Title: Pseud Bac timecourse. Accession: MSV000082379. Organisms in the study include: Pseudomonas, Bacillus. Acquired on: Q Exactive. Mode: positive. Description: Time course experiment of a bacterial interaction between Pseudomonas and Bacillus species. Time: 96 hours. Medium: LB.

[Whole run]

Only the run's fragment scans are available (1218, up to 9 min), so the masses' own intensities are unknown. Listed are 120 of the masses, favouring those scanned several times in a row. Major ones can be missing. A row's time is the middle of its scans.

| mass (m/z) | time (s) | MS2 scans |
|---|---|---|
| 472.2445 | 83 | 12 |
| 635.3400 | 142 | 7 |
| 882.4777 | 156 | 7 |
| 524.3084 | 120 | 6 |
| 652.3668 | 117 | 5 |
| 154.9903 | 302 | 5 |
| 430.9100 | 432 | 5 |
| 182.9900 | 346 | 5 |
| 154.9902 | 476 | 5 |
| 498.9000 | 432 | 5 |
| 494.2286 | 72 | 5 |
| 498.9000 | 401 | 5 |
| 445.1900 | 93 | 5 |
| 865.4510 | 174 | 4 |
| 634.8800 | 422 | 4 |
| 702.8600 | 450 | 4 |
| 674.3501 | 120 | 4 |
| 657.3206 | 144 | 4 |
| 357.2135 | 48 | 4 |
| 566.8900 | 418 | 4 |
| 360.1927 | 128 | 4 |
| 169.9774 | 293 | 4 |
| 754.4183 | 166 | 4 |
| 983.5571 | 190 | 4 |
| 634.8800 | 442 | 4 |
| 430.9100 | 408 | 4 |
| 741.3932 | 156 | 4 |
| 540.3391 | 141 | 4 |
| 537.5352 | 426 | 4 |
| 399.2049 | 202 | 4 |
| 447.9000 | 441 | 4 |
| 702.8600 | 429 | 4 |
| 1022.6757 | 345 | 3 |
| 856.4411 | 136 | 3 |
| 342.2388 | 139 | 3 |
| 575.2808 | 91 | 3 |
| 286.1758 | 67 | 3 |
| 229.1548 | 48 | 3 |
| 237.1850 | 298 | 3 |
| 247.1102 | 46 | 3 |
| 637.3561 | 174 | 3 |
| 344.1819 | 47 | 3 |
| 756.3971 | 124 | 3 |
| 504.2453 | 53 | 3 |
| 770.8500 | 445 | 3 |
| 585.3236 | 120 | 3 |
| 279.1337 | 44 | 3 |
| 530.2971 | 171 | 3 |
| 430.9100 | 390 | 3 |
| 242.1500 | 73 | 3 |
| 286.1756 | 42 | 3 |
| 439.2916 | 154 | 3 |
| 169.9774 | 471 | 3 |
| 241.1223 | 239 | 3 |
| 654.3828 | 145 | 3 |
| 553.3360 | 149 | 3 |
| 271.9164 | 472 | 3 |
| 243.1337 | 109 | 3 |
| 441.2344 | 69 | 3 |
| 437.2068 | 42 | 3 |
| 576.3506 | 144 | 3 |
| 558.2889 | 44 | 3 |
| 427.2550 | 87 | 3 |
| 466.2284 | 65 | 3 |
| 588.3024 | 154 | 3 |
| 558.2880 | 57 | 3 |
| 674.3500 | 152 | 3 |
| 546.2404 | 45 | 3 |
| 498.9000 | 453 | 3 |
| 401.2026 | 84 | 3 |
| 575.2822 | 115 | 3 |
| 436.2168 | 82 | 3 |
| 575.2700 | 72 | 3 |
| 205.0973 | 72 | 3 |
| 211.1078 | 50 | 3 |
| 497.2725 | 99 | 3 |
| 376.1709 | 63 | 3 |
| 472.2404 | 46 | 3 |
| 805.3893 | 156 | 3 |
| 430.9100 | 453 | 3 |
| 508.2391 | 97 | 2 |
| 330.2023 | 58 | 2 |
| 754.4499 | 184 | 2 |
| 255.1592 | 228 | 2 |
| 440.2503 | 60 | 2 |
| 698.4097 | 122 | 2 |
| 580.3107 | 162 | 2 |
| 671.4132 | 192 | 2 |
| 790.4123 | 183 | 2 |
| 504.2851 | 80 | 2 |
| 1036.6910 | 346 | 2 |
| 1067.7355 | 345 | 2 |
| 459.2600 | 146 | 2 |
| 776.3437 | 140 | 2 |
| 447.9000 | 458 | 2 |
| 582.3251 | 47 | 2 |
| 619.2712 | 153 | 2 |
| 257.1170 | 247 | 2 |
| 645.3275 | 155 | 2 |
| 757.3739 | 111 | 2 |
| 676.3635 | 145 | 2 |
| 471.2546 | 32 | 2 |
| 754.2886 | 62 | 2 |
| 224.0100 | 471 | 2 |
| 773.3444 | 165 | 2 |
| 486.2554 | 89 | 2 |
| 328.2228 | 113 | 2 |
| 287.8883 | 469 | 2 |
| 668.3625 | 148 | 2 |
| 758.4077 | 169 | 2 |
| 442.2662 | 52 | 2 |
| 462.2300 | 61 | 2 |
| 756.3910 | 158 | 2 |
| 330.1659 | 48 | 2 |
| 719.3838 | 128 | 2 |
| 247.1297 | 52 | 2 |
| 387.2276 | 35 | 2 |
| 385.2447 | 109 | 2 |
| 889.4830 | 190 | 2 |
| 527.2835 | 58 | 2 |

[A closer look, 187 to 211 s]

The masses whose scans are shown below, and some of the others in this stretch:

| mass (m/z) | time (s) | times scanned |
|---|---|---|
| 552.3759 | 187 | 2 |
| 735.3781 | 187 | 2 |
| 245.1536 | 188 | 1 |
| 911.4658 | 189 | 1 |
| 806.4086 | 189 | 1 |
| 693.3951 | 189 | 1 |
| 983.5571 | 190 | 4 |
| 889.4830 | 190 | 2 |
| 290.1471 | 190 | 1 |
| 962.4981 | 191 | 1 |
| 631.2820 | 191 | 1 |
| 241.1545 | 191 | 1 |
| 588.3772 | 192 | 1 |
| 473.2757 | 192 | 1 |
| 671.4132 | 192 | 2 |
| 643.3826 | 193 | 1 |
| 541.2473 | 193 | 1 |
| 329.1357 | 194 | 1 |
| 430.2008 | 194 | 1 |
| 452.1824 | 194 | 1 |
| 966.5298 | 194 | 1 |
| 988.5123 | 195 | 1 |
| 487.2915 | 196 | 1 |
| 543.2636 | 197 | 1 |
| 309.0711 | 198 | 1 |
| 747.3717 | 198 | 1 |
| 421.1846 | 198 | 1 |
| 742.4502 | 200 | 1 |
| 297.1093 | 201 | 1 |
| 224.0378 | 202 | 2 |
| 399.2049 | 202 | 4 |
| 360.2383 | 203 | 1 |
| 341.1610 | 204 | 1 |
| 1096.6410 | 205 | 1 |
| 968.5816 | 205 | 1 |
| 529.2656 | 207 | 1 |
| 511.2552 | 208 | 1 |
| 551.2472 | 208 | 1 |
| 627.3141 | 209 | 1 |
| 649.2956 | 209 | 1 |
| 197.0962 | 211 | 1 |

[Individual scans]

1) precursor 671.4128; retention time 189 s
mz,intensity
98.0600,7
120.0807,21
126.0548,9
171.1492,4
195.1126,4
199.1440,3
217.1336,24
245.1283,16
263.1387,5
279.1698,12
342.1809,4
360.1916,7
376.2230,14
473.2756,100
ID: C35H55N6O7+; most likely C35H54N6O7 as [M+H]+. No structure assigned.
Fragment ions:
m/z 98.0600 C5H8NO+
m/z 120.0807 C8H10N+
m/z 126.0548 C6H8NO2+
m/z 195.1126 C10H15N2O2+
m/z 217.1336 C13H17N2O+
m/z 245.1283 C14H17N2O2+
m/z 263.1387 C14H19N2O3+
m/z 279.1698 C15H23N2O3+
m/z 360.1916 C19H26N3O4+
m/z 376.2230 C20H30N3O4+
m/z 473.2756 C25H37N4O5+ (loss of C10H18N2O2)
Candidates for C35H54N6O7 [M+H]+, with the chance of each:
CC(C)CC(NC(=O)C(Cc1ccccc1)NC(=O)C1CCCN1C(=O)C1CCCN1C(=O)C(NC(=O)C(N)C(C)C)C(C)C)C(=O)O, p=0.47
CCC(C)C(NC(=O)C(Cc1ccccc1)NC(=O)C1CCCN1C(=O)C1CCCN1C(=O)C(NC(=O)C(N)C(C)C)C(C)C)C(=O)O (in silico), p=0.03
not listed, p=0.50

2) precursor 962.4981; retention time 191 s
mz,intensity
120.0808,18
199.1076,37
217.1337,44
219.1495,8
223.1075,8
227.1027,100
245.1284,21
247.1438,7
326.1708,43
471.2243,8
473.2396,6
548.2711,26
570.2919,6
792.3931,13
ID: C48H68N9O12+; most likely C48H67N9O12 as [M+H]+. No structure assigned.
Fragment ions:
m/z 120.0808 C8H10N+
m/z 199.1076 C9H15N2O3+
m/z 217.1337 C13H17N2O+
m/z 219.1495 C13H19N2O+
m/z 223.1075 C11H15N2O3+
m/z 227.1027 C10H15N2O4+
m/z 245.1284 C14H17N2O2+
m/z 247.1438 C14H19N2O2+
m/z 326.1708 C15H24N3O5+
Candidates for C48H67N9O12 [M+H]+, with the chance of each:
CC(NC(=O)C(N)C(C)C)C(=O)N1CCCC1C(=O)NC(Cc1ccccc1)C(=O)N1CCCC1C(=O)NC(CCC(=O)O)C(=O)NC(C(=O)NC(Cc1ccccc1)C(=O)NCC(=O)O)C(C)C (in silico), p=0.11
not listed, p=0.89

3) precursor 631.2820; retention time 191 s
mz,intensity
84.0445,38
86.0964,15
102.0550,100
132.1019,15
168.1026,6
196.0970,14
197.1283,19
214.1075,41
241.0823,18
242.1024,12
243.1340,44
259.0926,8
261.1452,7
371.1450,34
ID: C27H43N4O13+; most likely C27H42N4O13 as [M+H]+. No structure assigned. Class: Carboxylic acids and derivatives.
Fragment ions:
m/z 84.0445 C4H6NO+
m/z 86.0964 C5H12N+
m/z 102.0550 C4H8NO2+
m/z 132.1019 C6H14NO2+
m/z 168.1026 C9H14NO2+
m/z 196.0970 C10H14NO3+
m/z 197.1283 C10H17N2O2+
m/z 214.1075 C10H16NO4+
m/z 241.0823 C10H13N2O5+
m/z 242.1024 C11H16NO5+
m/z 243.1340 C11H19N2O4+
m/z 259.0926 C10H15N2O6+
m/z 261.1452 C11H21N2O5+
m/z 371.1450 C16H23N2O8+
Candidates for C27H42N4O13 [M+H]+, with the chance of each:
CC(C)CC(NC(=O)C(CCC(=O)O)NC(=O)C(CCC(=O)O)NC(=O)C(CC(C)C)NC(=O)C(=O)CCC(=O)O)C(=O)O (in silico), p=0.10
CCC(C)C(NC(=O)C(CCC(=O)O)NC(=O)C(CCC(=O)O)NC(=O)C(CC(C)C)NC(=O)C(=O)CCC(=O)O)C(=O)O (in silico), p=0.03
not listed, p=0.87

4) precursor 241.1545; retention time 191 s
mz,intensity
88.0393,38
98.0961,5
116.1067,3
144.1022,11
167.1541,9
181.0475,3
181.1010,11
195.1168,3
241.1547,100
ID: Ion formula C12H21N2O3+; adduct and structure open.
Fragment ions:
m/z 88.0393 C3H6NO2+ (loss of C9H15NO)
m/z 98.0961 C6H12N+ (loss of C6H9NO3)
m/z 116.1067 C6H14NO+ (loss of C6H7NO2)
m/z 144.1022 C7H14NO2+ (loss of C5H7NO)
m/z 167.1541 C10H19N2+ (loss of C2H2O3)
m/z 241.1547 C12H21N2O3+ precursor

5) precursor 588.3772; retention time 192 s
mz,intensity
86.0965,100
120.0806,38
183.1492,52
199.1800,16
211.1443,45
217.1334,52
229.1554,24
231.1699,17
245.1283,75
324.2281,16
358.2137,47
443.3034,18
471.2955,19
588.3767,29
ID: [M+H]+ of C31H49N5O6; a weak lead is CCC(C)C(NC(=O)C1CCCN1C(=O)C(N)Cc1ccccc1)C(=O)NC(CC(C)C)C(=O)NC(C(=O)O)C(C)C or something close to it.
Fragment ions:
m/z 86.0965 C5H12N+
m/z 120.0806 C8H10N+
m/z 183.1492 C10H19N2O+
m/z 199.1800 C11H23N2O+
m/z 211.1443 C11H19N2O2+
m/z 217.1334 C13H17N2O+
m/z 229.1554 C11H21N2O3+
m/z 231.1699 C11H23N2O3+
m/z 245.1283 C14H17N2O2+
m/z 324.2281 C17H30N3O3+
m/z 358.2137 C20H28N3O3+
m/z 471.2955 C26H39N4O4+ (loss of C5H11NO2)
m/z 588.3767 C31H50N5O6+ precursor

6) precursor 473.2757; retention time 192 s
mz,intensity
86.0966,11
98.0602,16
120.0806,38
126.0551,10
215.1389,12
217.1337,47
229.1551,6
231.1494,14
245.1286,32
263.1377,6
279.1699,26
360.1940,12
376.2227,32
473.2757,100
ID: C25H37N4O5+; most likely C25H36N4O5 as [M+H]+. No structure assigned.
Fragment ions:
m/z 86.0966 C5H12N+
m/z 98.0602 C5H8NO+
m/z 120.0806 C8H10N+
m/z 126.0551 C6H8NO2+
m/z 215.1389 C10H19N2O3+
m/z 217.1337 C13H17N2O+
m/z 229.1551 C11H21N2O3+
m/z 231.1494 C14H19N2O+
m/z 245.1286 C14H17N2O2+
m/z 279.1699 C15H23N2O3+ (loss of C10H14N2O2)
m/z 376.2227 C20H30N3O4+ (loss of C5H7NO)
m/z 473.2757 C25H37N4O5+ precursor
Candidates for C25H36N4O5 [M+H]+, with the chance of each:
CC(C)CC(NC(=O)C(Cc1ccccc1)NC(=O)C1CCCN1C(=O)C1CCCN1)C(=O)O (in silico), p=0.09
CCC(C)C(NC(=O)C(Cc1ccccc1)NC(=O)C1CCCN1C(=O)C1CCCN1)C(=O)O (in silico), p=0.06
not listed, p=0.85

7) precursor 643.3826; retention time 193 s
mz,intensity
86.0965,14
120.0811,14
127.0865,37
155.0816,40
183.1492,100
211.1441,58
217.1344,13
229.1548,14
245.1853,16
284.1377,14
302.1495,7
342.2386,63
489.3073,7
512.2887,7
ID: C33H51N6O7+; most likely C33H50N6O7 as [M+H]+. No structure assigned.
Fragment ions:
m/z 86.0965 C5H12N+
m/z 120.0811 C8H10N+
m/z 127.0865 C6H11N2O+
m/z 155.0816 C7H11N2O2+
m/z 183.1492 C10H19N2O+
m/z 211.1441 C11H19N2O2+
m/z 217.1344 C13H17N2O+
m/z 229.1548 C11H21N2O3+
m/z 245.1853 C12H25N2O3+
m/z 302.1495 C16H20N3O3+
m/z 342.2386 C17H32N3O4+
m/z 489.3073 C26H41N4O5+ (loss of C7H10N2O2)
Candidates for C33H50N6O7 [M+H]+, with the chance of each:
CCC(C)C(NC(=O)C(NC(=O)C1CCCN1C(=O)C(Cc1ccccc1)NC(=O)C1CCCN1C(=O)CN)C(C)CC)C(=O)O, p=0.09
CCC(C)C(NC(=O)C1CCCN1C(=O)C(Cc1ccccc1)NC(=O)C1CCCN1C(=O)CN)C(=O)NC(CC(C)C)C(=O)O, p=0.03
not listed, p=0.88

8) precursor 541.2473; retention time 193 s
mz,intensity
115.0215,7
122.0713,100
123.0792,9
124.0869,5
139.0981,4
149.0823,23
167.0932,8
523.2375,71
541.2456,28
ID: Losses from the precursor: H2O to 523.2375. Low-mass fragments fit 149.0823 C7H9N4+, 122.0713 C6H8N3+. Candidate ion formulas, none certain: C28H37N4O5S+, score 0.10. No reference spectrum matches.

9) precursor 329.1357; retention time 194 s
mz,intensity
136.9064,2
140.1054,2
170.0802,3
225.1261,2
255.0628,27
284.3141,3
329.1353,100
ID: Best ion formula, uncertain: C17H22NaO5+.
Fragment ions:
m/z 225.1261 C14H18NaO+ (loss of C3H4O4)
m/z 255.0628 C13H12NaO4+ (loss of C4H10O)
m/z 329.1353 C17H22NaO5+ precursor

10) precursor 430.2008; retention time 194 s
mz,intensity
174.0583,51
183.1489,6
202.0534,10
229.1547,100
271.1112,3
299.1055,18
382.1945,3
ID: C19H32N3O6S+; most likely C19H31N3O6S as [M+H]+. No structure assigned. Class: Carboxylic acids and derivatives.
Fragment ions:
m/z 174.0583 C7H12NO2S+
m/z 183.1489 C10H19N2O+
m/z 202.0534 C8H12NO3S+
m/z 229.1547 C11H21N2O3+
m/z 299.1055 C13H19N2O4S+ (loss of C6H13NO2)

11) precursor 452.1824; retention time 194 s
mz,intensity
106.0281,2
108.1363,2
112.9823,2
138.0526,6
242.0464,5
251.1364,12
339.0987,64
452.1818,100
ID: Comes out with scan 10, and the two masses fit one molecule, C19H31N3O6S, as [M+H]+ there and [M+Na]+ here. The ion is then C19H31N3NaO6S+.
Fragment ions:
m/z 138.0526 C5H9NNaO2+
m/z 242.0464 C8H13NNaO4S+
m/z 251.1364 C11H20N2NaO3+
m/z 339.0987 C13H20N2NaO5S+ (loss of C6H11NO)
m/z 452.1818 C19H31N3NaO6S+ precursor

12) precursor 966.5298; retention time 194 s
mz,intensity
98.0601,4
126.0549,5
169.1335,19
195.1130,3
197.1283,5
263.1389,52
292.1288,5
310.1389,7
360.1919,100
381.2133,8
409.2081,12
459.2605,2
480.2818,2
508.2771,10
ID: C48H72N9O12+; most likely C48H71N9O12 as [M+H]+. No structure assigned.
Fragment ions:
m/z 126.0549 C6H8NO2+
m/z 169.1335 C9H17N2O+
m/z 197.1283 C10H17N2O2+
m/z 263.1389 C14H19N2O3+
m/z 292.1288 C14H18N3O4+
m/z 310.1389 C14H20N3O5+

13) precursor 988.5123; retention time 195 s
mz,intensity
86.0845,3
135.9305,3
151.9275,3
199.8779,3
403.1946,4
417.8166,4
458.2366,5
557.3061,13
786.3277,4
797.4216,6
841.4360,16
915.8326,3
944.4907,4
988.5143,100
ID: Elutes with scan 12, and together they fit one molecule, C48H71N9O12, as [M+H]+ there and [M+Na]+ here. So this ion is probably C48H71N9NaO12+.
Fragment ions:
m/z 786.3277 C37H47N8NaO10+•
m/z 988.5143 C48H71N9NaO12+ precursor

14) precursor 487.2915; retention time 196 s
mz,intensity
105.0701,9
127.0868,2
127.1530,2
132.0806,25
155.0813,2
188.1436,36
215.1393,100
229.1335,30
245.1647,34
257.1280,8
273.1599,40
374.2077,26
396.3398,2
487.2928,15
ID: C26H39N4O5+; most likely C26H38N4O5 as [M+H]+. No structure assigned.
Fragment ions:
m/z 105.0701 C8H9+
m/z 132.0806 C9H10N+
m/z 188.1436 C13H18N+
m/z 215.1393 C10H19N2O3+
m/z 229.1335 C14H17N2O+
m/z 245.1647 C15H21N2O+
m/z 257.1280 C15H17N2O2+
m/z 273.1599 C16H21N2O2+
m/z 374.2077 C20H28N3O4+ (loss of C6H11NO)
m/z 487.2928 C26H39N4O5+ precursor

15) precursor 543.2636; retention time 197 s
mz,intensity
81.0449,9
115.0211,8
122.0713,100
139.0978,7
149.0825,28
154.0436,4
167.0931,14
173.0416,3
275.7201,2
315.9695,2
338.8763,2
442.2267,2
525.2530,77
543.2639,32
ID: Losses from the precursor: H2O to 525.2530. Low-mass fragments fit 139.0978 C6H11N4+, 122.0713 C6H8N3+, 81.0449 C4H5N2+. Candidate ion formulas, none certain: C28H39N4O5S+, score 0.27. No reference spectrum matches.

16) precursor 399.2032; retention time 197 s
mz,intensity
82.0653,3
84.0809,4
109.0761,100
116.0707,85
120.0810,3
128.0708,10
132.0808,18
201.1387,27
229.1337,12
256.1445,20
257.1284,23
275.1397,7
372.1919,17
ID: C21H27N4O4+; most likely C21H26N4O4 as [M+H]+. No structure assigned.
Fragment ions:
m/z 109.0761 C6H9N2+
m/z 116.0707 C5H10NO2+
m/z 128.0708 C6H10NO2+
m/z 132.0808 C9H10N+
m/z 201.1387 C13H17N2+ (loss of C8H10N2O4)
m/z 229.1337 C14H17N2O+ (loss of C7H10N2O3)
m/z 256.1445 C15H18N3O+ (loss of C6H9NO3)
m/z 257.1284 C15H17N2O2+ (loss of C6H10N2O2)
m/z 275.1397 C15H19N2O3+ (loss of C6H8N2O)
m/z 372.1919 C20H26N3O4+ (loss of HCN)
Candidates for C21H26N4O4 [M+H]+, with the chance of each:
N#CCN1CCCC1C(=O)NC(Cc1ccccc1)C(=O)N1CCCC1C(=O)O (in silico), p=0.17
not listed, p=0.83

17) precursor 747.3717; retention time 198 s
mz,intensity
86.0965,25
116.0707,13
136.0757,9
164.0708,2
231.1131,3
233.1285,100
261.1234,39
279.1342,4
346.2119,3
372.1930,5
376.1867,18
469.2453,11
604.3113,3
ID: C39H51N6O9+; most likely C39H50N6O9 as [M+H]+. No structure assigned.
Fragment ions:
m/z 86.0965 C5H12N+
m/z 116.0707 C5H10NO2+
m/z 136.0757 C8H10NO+
m/z 233.1285 C13H17N2O2+
m/z 261.1234 C14H17N2O3+
m/z 372.1930 C20H26N3O4+
m/z 376.1867 C19H26N3O5+
Candidates for C39H50N6O9 [M+H]+, with the chance of each:
CC(C)CC(NC(=O)C(Cc1ccccc1)NC(=O)C1CCC(=O)N1)C(=O)N1CCCC1C(=O)NC(Cc1ccc(O)cc1)C(=O)N1CCCC1C(=O)O (in silico), p=0.18
not listed, p=0.82

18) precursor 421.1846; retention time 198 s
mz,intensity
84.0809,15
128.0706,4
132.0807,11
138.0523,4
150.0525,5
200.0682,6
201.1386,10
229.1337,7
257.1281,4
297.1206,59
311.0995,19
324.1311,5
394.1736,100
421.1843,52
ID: Best ion formula, uncertain: C21H26N4NaO4+.
Fragment ions:
m/z 84.0809 C5H10N+
m/z 132.0807 C9H10N+
m/z 138.0523 C5H9NNaO2+
m/z 150.0525 C6H9NNaO2+
m/z 200.0682 C10H11NNaO2+
m/z 201.1386 C13H17N2+
m/z 229.1337 C14H17N2O+ (loss of C7H9N2NaO3)
m/z 257.1281 C15H17N2O2+ (loss of C6H9N2NaO2)
m/z 297.1206 C15H18N2NaO3+ (loss of C6H8N2O)
m/z 311.0995 C15H16N2NaO4+ (loss of C6H10N2)
m/z 324.1311 C16H19N3NaO3+ (loss of C5H7NO)
m/z 394.1736 C20H25N3NaO4+ (loss of HCN)
m/z 421.1843 C21H26N4NaO4+ precursor

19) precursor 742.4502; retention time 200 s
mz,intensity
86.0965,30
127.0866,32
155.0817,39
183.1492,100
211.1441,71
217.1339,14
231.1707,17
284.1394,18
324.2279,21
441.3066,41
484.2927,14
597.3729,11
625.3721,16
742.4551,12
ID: C38H60N7O8+; most likely C38H59N7O8 as [M+H]+. No structure assigned.
Fragment ions:
m/z 86.0965 C5H12N+
m/z 127.0866 C6H11N2O+
m/z 155.0817 C7H11N2O2+
m/z 183.1492 C10H19N2O+
m/z 211.1441 C11H19N2O2+
m/z 217.1339 C13H17N2O+
m/z 231.1707 C11H23N2O3+
m/z 284.1394 C16H18N3O2+
m/z 324.2279 C17H30N3O3+
m/z 441.3066 C22H41N4O5+
m/z 597.3729 C29H51N5O8+•
m/z 742.4551 C38H60N7O8+ precursor
Candidates for C38H59N7O8 [M+H]+, with the chance of each:
CCC(C)C(NC(=O)C(NC(=O)C1CCCN1C(=O)C(Cc1ccccc1)NC(=O)C1CCCN1C(=O)CN)C(C)CC)C(=O)NC(C(=O)O)C(C)C, p=0.48
CCC(C)C(NC(=O)C1CCCN1C(=O)C(Cc1ccccc1)NC(=O)C1CCCN1C(=O)CN)C(=O)NC(CC(C)C)C(=O)NC(C(=O)O)C(C)C, p=0.12
not listed, p=0.40

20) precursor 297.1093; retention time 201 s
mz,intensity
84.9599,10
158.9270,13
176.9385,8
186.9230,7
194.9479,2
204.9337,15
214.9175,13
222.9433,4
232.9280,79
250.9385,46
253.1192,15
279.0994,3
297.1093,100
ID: Reads as inorganic or metal-containing ion.

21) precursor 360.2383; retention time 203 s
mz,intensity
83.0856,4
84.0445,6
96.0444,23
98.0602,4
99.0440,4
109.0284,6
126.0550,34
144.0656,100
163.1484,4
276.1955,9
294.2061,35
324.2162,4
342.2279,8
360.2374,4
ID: Ion formula C18H34NO6+; adduct and structure open.
Fragment ions:
m/z 84.0445 C4H6NO+
m/z 96.0444 C5H6NO+
m/z 98.0602 C5H8NO+
m/z 99.0440 C5H7O2+
m/z 109.0284 C6H5O2+
m/z 126.0550 C6H8NO2+
m/z 144.0656 C6H10NO3+
m/z 276.1955 C17H26NO2+
m/z 294.2061 C17H28NO3+
m/z 324.2162 C18H30NO4+ (loss of 2 H2O)
m/z 342.2279 C18H32NO5+ (loss of H2O)
m/z 360.2374 C18H34NO6+ precursor

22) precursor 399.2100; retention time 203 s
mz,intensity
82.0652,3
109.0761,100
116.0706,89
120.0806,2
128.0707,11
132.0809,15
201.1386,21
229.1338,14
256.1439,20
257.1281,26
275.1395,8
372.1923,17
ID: Low-mass fragments fit 132.0809 C9H10N+, 128.0707 C6H10NO2+, 116.0706 C5H10NO2+, 109.0761 C6H9N2+. Candidate ion formulas, none certain: C17H32N2NaO7+, score 0.15. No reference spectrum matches.

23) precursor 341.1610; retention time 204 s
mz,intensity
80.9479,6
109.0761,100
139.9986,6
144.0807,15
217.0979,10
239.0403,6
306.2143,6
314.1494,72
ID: C18H21N4O3+; most likely C18H20N4O3 as [M+H]+. No structure assigned. Class: Carboxylic acids and derivatives.
Fragment ions:
m/z 109.0761 C6H9N2+
m/z 144.0807 C10H10N+ (loss of C8H11N3O3)
m/z 217.0979 C12H13N2O2+ (loss of C6H8N2O)
m/z 314.1494 C17H20N3O3+ (loss of HCN)
Candidates for C18H20N4O3 [M+H]+, with the chance of each:
N#CCN1CCCC1C(=O)NC(Cc1c[nH]c2ccccc12)C(=O)O (in silico), p=0.22
not listed, p=0.78

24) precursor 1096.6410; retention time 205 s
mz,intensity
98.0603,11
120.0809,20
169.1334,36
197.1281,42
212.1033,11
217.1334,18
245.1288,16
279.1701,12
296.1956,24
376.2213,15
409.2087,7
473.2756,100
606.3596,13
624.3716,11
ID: Best ion formula, uncertain: C54H86N11O13+.
Fragment ions:
m/z 98.0603 C5H8NO+
m/z 120.0809 C8H10N+
m/z 169.1334 C9H17N2O+
m/z 197.1281 C10H17N2O2+
m/z 212.1033 C9H14N3O3+
m/z 217.1334 C13H17N2O+
m/z 245.1288 C14H17N2O2+
m/z 279.1701 C15H23N2O3+
m/z 376.2213 C16H26N9O2+

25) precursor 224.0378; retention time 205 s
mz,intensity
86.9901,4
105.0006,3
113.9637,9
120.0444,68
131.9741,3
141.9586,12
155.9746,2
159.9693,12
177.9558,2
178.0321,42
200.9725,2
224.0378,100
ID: Formula C10H9NO3S, ion [M+H]+. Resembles Dihydroaeruginoic acid (O=C(O)C1CSC(c2ccccc2O)=N1) but not peak for peak; possibly an isomer.
Fragment ions:
m/z 86.9901 C3H3OS+ (loss of C7H7NO2)
m/z 105.0006 C3H5O2S+ (loss of C7H5NO)
m/z 120.0444 C7H6NO+ (loss of C3H4O2S)
m/z 178.0321 C9H8NOS+ (loss of CH2O2)
m/z 224.0378 C10H10NO3S+ precursor

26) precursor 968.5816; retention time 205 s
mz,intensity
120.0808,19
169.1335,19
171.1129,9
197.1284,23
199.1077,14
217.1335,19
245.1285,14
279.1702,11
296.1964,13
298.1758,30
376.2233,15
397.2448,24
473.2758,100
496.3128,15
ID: [M+H]+ of C49H77N9O11; a weak lead is CC(C)CC(NC(=O)C(Cc1ccccc1)NC(=O)C1CCCN1C(=O)C1CCCN1C(=O)C(NC(=O)C(NC(=O)C(NC(=O)C1CCCN1C(=O)C(N)C(C)O)C(C)C)C(C)C)C(C)C)C(=O)O or something close to it.
Fragment ions:
m/z 120.0808 C8H10N+
m/z 169.1335 C9H17N2O+
m/z 171.1129 C8H15N2O2+
m/z 197.1284 C10H17N2O2+
m/z 199.1077 C9H15N2O3+
m/z 217.1335 C13H17N2O+
m/z 245.1285 C14H17N2O2+
m/z 279.1702 C15H23N2O3+
m/z 296.1964 C15H26N3O3+
m/z 298.1758 C14H24N3O4+
Candidates for C49H77N9O11 [M+H]+, with the chance of each:
CC(C)CC(NC(=O)C(Cc1ccccc1)NC(=O)C1CCCN1C(=O)C1CCCN1C(=O)C(NC(=O)C(NC(=O)C(NC(=O)C1CCCN1C(=O)C(N)C(C)O)C(C)C)C(C)C)C(C)C)C(=O)O, p=0.29
not listed, p=0.71

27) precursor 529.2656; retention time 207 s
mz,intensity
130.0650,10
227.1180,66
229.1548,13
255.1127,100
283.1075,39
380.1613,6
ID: C27H37N4O7+; most likely C27H36N4O7 as [M+H]+. No structure assigned. Another ion of the same compound would help confirm this.
Fragment ions:
m/z 130.0650 C9H8N+
m/z 227.1180 C14H15N2O+
m/z 229.1548 C11H21N2O3+
m/z 255.1127 C15H15N2O2+
m/z 283.1075 C16H15N2O3+
m/z 380.1613 C21H22N3O4+ (loss of C6H15NO3)

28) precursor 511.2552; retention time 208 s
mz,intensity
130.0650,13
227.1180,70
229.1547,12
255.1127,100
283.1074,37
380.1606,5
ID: Comes out with scan 27, and together they fit one molecule, C27H36N4O7, as [M+H]+ there and [M+H-H2O]+ here. So this ion is probably C27H35N4O6+.
Fragment ions:
m/z 130.0650 C9H8N+
m/z 227.1180 C14H15N2O+
m/z 229.1547 C11H21N2O3+
m/z 255.1127 C15H15N2O2+
m/z 283.1074 C16H15N2O3+
m/z 380.1606 C21H22N3O4+ (loss of C6H13NO2)

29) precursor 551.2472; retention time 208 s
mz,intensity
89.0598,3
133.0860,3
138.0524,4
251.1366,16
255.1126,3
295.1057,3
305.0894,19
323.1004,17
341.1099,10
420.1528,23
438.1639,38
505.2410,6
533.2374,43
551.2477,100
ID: Elutes with scan 27, and the two masses fit one molecule, C27H36N4O7, as [M+H]+ there and [M+Na]+ here. The ion is then C27H36N4NaO7+.
Fragment ions:
m/z 138.0524 C5H9NNaO2+
m/z 251.1366 C11H20N2NaO3+
m/z 255.1126 C15H15N2O2+
m/z 295.1057 C15H16N2NaO3+
m/z 323.1004 C16H16N2NaO4+
m/z 420.1528 C21H23N3NaO5+ (loss of C6H13NO2)
m/z 438.1639 C21H25N3NaO6+ (loss of C6H11NO)
m/z 505.2410 C26H34N4NaO5+ (loss of CH2O2)
m/z 533.2374 C27H34N4NaO6+ (loss of H2O)
m/z 551.2477 C27H36N4NaO7+ precursor

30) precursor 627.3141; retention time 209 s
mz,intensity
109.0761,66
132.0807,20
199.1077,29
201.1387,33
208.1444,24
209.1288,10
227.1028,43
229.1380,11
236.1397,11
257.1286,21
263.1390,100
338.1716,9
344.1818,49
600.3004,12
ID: Low-mass fragments fit 132.0807 C9H10N+, 109.0761 C6H9N2+. No formula scored well. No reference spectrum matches.

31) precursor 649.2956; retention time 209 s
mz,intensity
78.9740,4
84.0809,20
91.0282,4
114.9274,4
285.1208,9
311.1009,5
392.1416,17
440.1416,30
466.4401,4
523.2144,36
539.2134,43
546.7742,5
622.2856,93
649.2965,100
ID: Losses from the precursor: HCN to 622.2856. Low-mass fragments fit 84.0809 C5H10N+. Often a marker: 84.0809 (lysine or pipecolate immonium); isomers are possible. No formula scored well. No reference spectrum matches.

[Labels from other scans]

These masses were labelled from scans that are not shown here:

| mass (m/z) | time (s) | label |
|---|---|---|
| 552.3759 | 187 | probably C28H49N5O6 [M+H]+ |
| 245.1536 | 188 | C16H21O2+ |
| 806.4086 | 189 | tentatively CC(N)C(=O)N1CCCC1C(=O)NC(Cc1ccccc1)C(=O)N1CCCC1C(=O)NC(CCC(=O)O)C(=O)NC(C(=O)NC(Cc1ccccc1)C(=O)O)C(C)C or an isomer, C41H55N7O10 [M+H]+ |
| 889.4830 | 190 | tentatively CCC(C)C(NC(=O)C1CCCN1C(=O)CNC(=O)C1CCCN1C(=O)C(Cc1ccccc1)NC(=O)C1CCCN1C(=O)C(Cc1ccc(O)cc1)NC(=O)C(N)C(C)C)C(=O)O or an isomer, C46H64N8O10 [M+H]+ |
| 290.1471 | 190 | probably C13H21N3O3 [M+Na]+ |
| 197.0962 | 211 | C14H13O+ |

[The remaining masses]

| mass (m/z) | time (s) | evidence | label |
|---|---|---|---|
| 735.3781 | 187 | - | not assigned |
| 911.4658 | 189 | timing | probably [M+Na]+ of the molecule that gives 889.4830 (C46H64N8O10) |
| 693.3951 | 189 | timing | probably [M+Na]+ of the molecule that gives 671.4132 (C35H54N6O7) |
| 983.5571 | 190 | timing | probably [M+NH4]+ of the molecule that gives 966.5298 (C48H71N9O12) |
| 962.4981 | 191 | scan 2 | probably C48H67N9O12 [M+H]+ |
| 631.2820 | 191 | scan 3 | probably C27H42N4O13 [M+H]+ |
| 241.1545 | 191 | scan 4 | C12H21N2O3+ |
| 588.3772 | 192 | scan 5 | tentatively CCC(C)C(NC(=O)C1CCCN1C(=O)C(N)Cc1ccccc1)C(=O)NC(CC(C)C)C(=O)NC(C(=O)O)C(C)C or an isomer, C31H49N5O6 [M+H]+ |
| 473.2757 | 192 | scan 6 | probably C25H36N4O5 [M+H]+ |
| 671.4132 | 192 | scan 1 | probably C35H54N6O7 [M+H]+ |
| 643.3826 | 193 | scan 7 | probably C33H50N6O7 [M+H]+ |
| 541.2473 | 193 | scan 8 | not assigned |
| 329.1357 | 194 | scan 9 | tentatively C17H22NaO5+ |
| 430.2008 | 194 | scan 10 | probably C19H31N3O6S [M+H]+ |
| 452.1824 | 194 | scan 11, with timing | probably [M+Na]+ of the molecule that gives 430.2008 (C19H31N3O6S) |
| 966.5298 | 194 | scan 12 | probably C48H71N9O12 [M+H]+ |
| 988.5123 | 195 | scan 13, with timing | probably [M+Na]+ of the molecule that gives 966.5298 (C48H71N9O12) |
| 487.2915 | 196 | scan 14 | probably C26H38N4O5 [M+H]+ |
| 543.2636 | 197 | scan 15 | not assigned |
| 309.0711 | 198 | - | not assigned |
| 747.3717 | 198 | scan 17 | probably C39H50N6O9 [M+H]+ |
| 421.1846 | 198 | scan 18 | tentatively C21H26N4NaO4+ |
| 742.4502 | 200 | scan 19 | probably C38H59N7O8 [M+H]+ |
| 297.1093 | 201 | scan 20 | probably an inorganic or metal-containing ion |
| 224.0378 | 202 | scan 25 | tentatively Dihydroaeruginoic acid or an isomer, C10H9NO3S [M+H]+ |
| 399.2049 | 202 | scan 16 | probably C21H26N4O4 [M+H]+ |
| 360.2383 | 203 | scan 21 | C18H34NO6+ |
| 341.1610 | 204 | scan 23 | probably C18H20N4O3 [M+H]+ |
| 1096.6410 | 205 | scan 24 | tentatively C54H86N11O13+ |
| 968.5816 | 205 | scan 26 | tentatively CC(C)CC(NC(=O)C(Cc1ccccc1)NC(=O)C1CCCN1C(=O)C1CCCN1C(=O)C(NC(=O)C(NC(=O)C(NC(=O)C1CCCN1C(=O)C(N)C(C)O)C(C)C)C(C)C)C(C)C)C(=O)O or an isomer, C49H77N9O11 [M+H]+ |
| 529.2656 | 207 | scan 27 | probably C27H36N4O7 [M+H]+ |
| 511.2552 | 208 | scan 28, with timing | probably [M+H-H2O]+ of the molecule that gives 529.2656 (C27H36N4O7) |
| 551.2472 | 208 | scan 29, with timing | probably [M+Na]+ of the molecule that gives 529.2656 (C27H36N4O7) |
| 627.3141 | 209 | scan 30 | not assigned |
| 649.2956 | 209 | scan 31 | not assigned |

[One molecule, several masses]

- At 190 s, 2 masses probably come from one molecule, tentatively CCC(C)C(NC(=O)C1CCCN1C(=O)CNC(=O)C1CCCN1C(=O)C(Cc1ccccc1)NC(=O)C1CCCN1C(=O)C(Cc1ccc(O)cc1)NC(=O)C(N)C(C)C)C(=O)O or an isomer (C46H64N8O10): 889.4830 [M+H]+ and 911.4658 [M+Na]+.
- At 192 s, 2 masses probably come from one molecule, C35H54N6O7: 671.4132 [M+H]+ and 693.3951 [M+Na]+.
- At 194 s, 2 masses probably come from one molecule, C19H31N3O6S: 430.2008 [M+H]+ and 452.1824 [M+Na]+.
- At 194 s, 3 masses probably come from one molecule, C48H71N9O12: 966.5298 [M+H]+, 988.5123 [M+Na]+ and 983.5571 [M+NH4]+.
- At 207 s, 3 masses probably come from one molecule, C27H36N4O7: 529.2656 [M+H]+, 551.2472 [M+Na]+ and 511.2552 [M+H-H2O]+.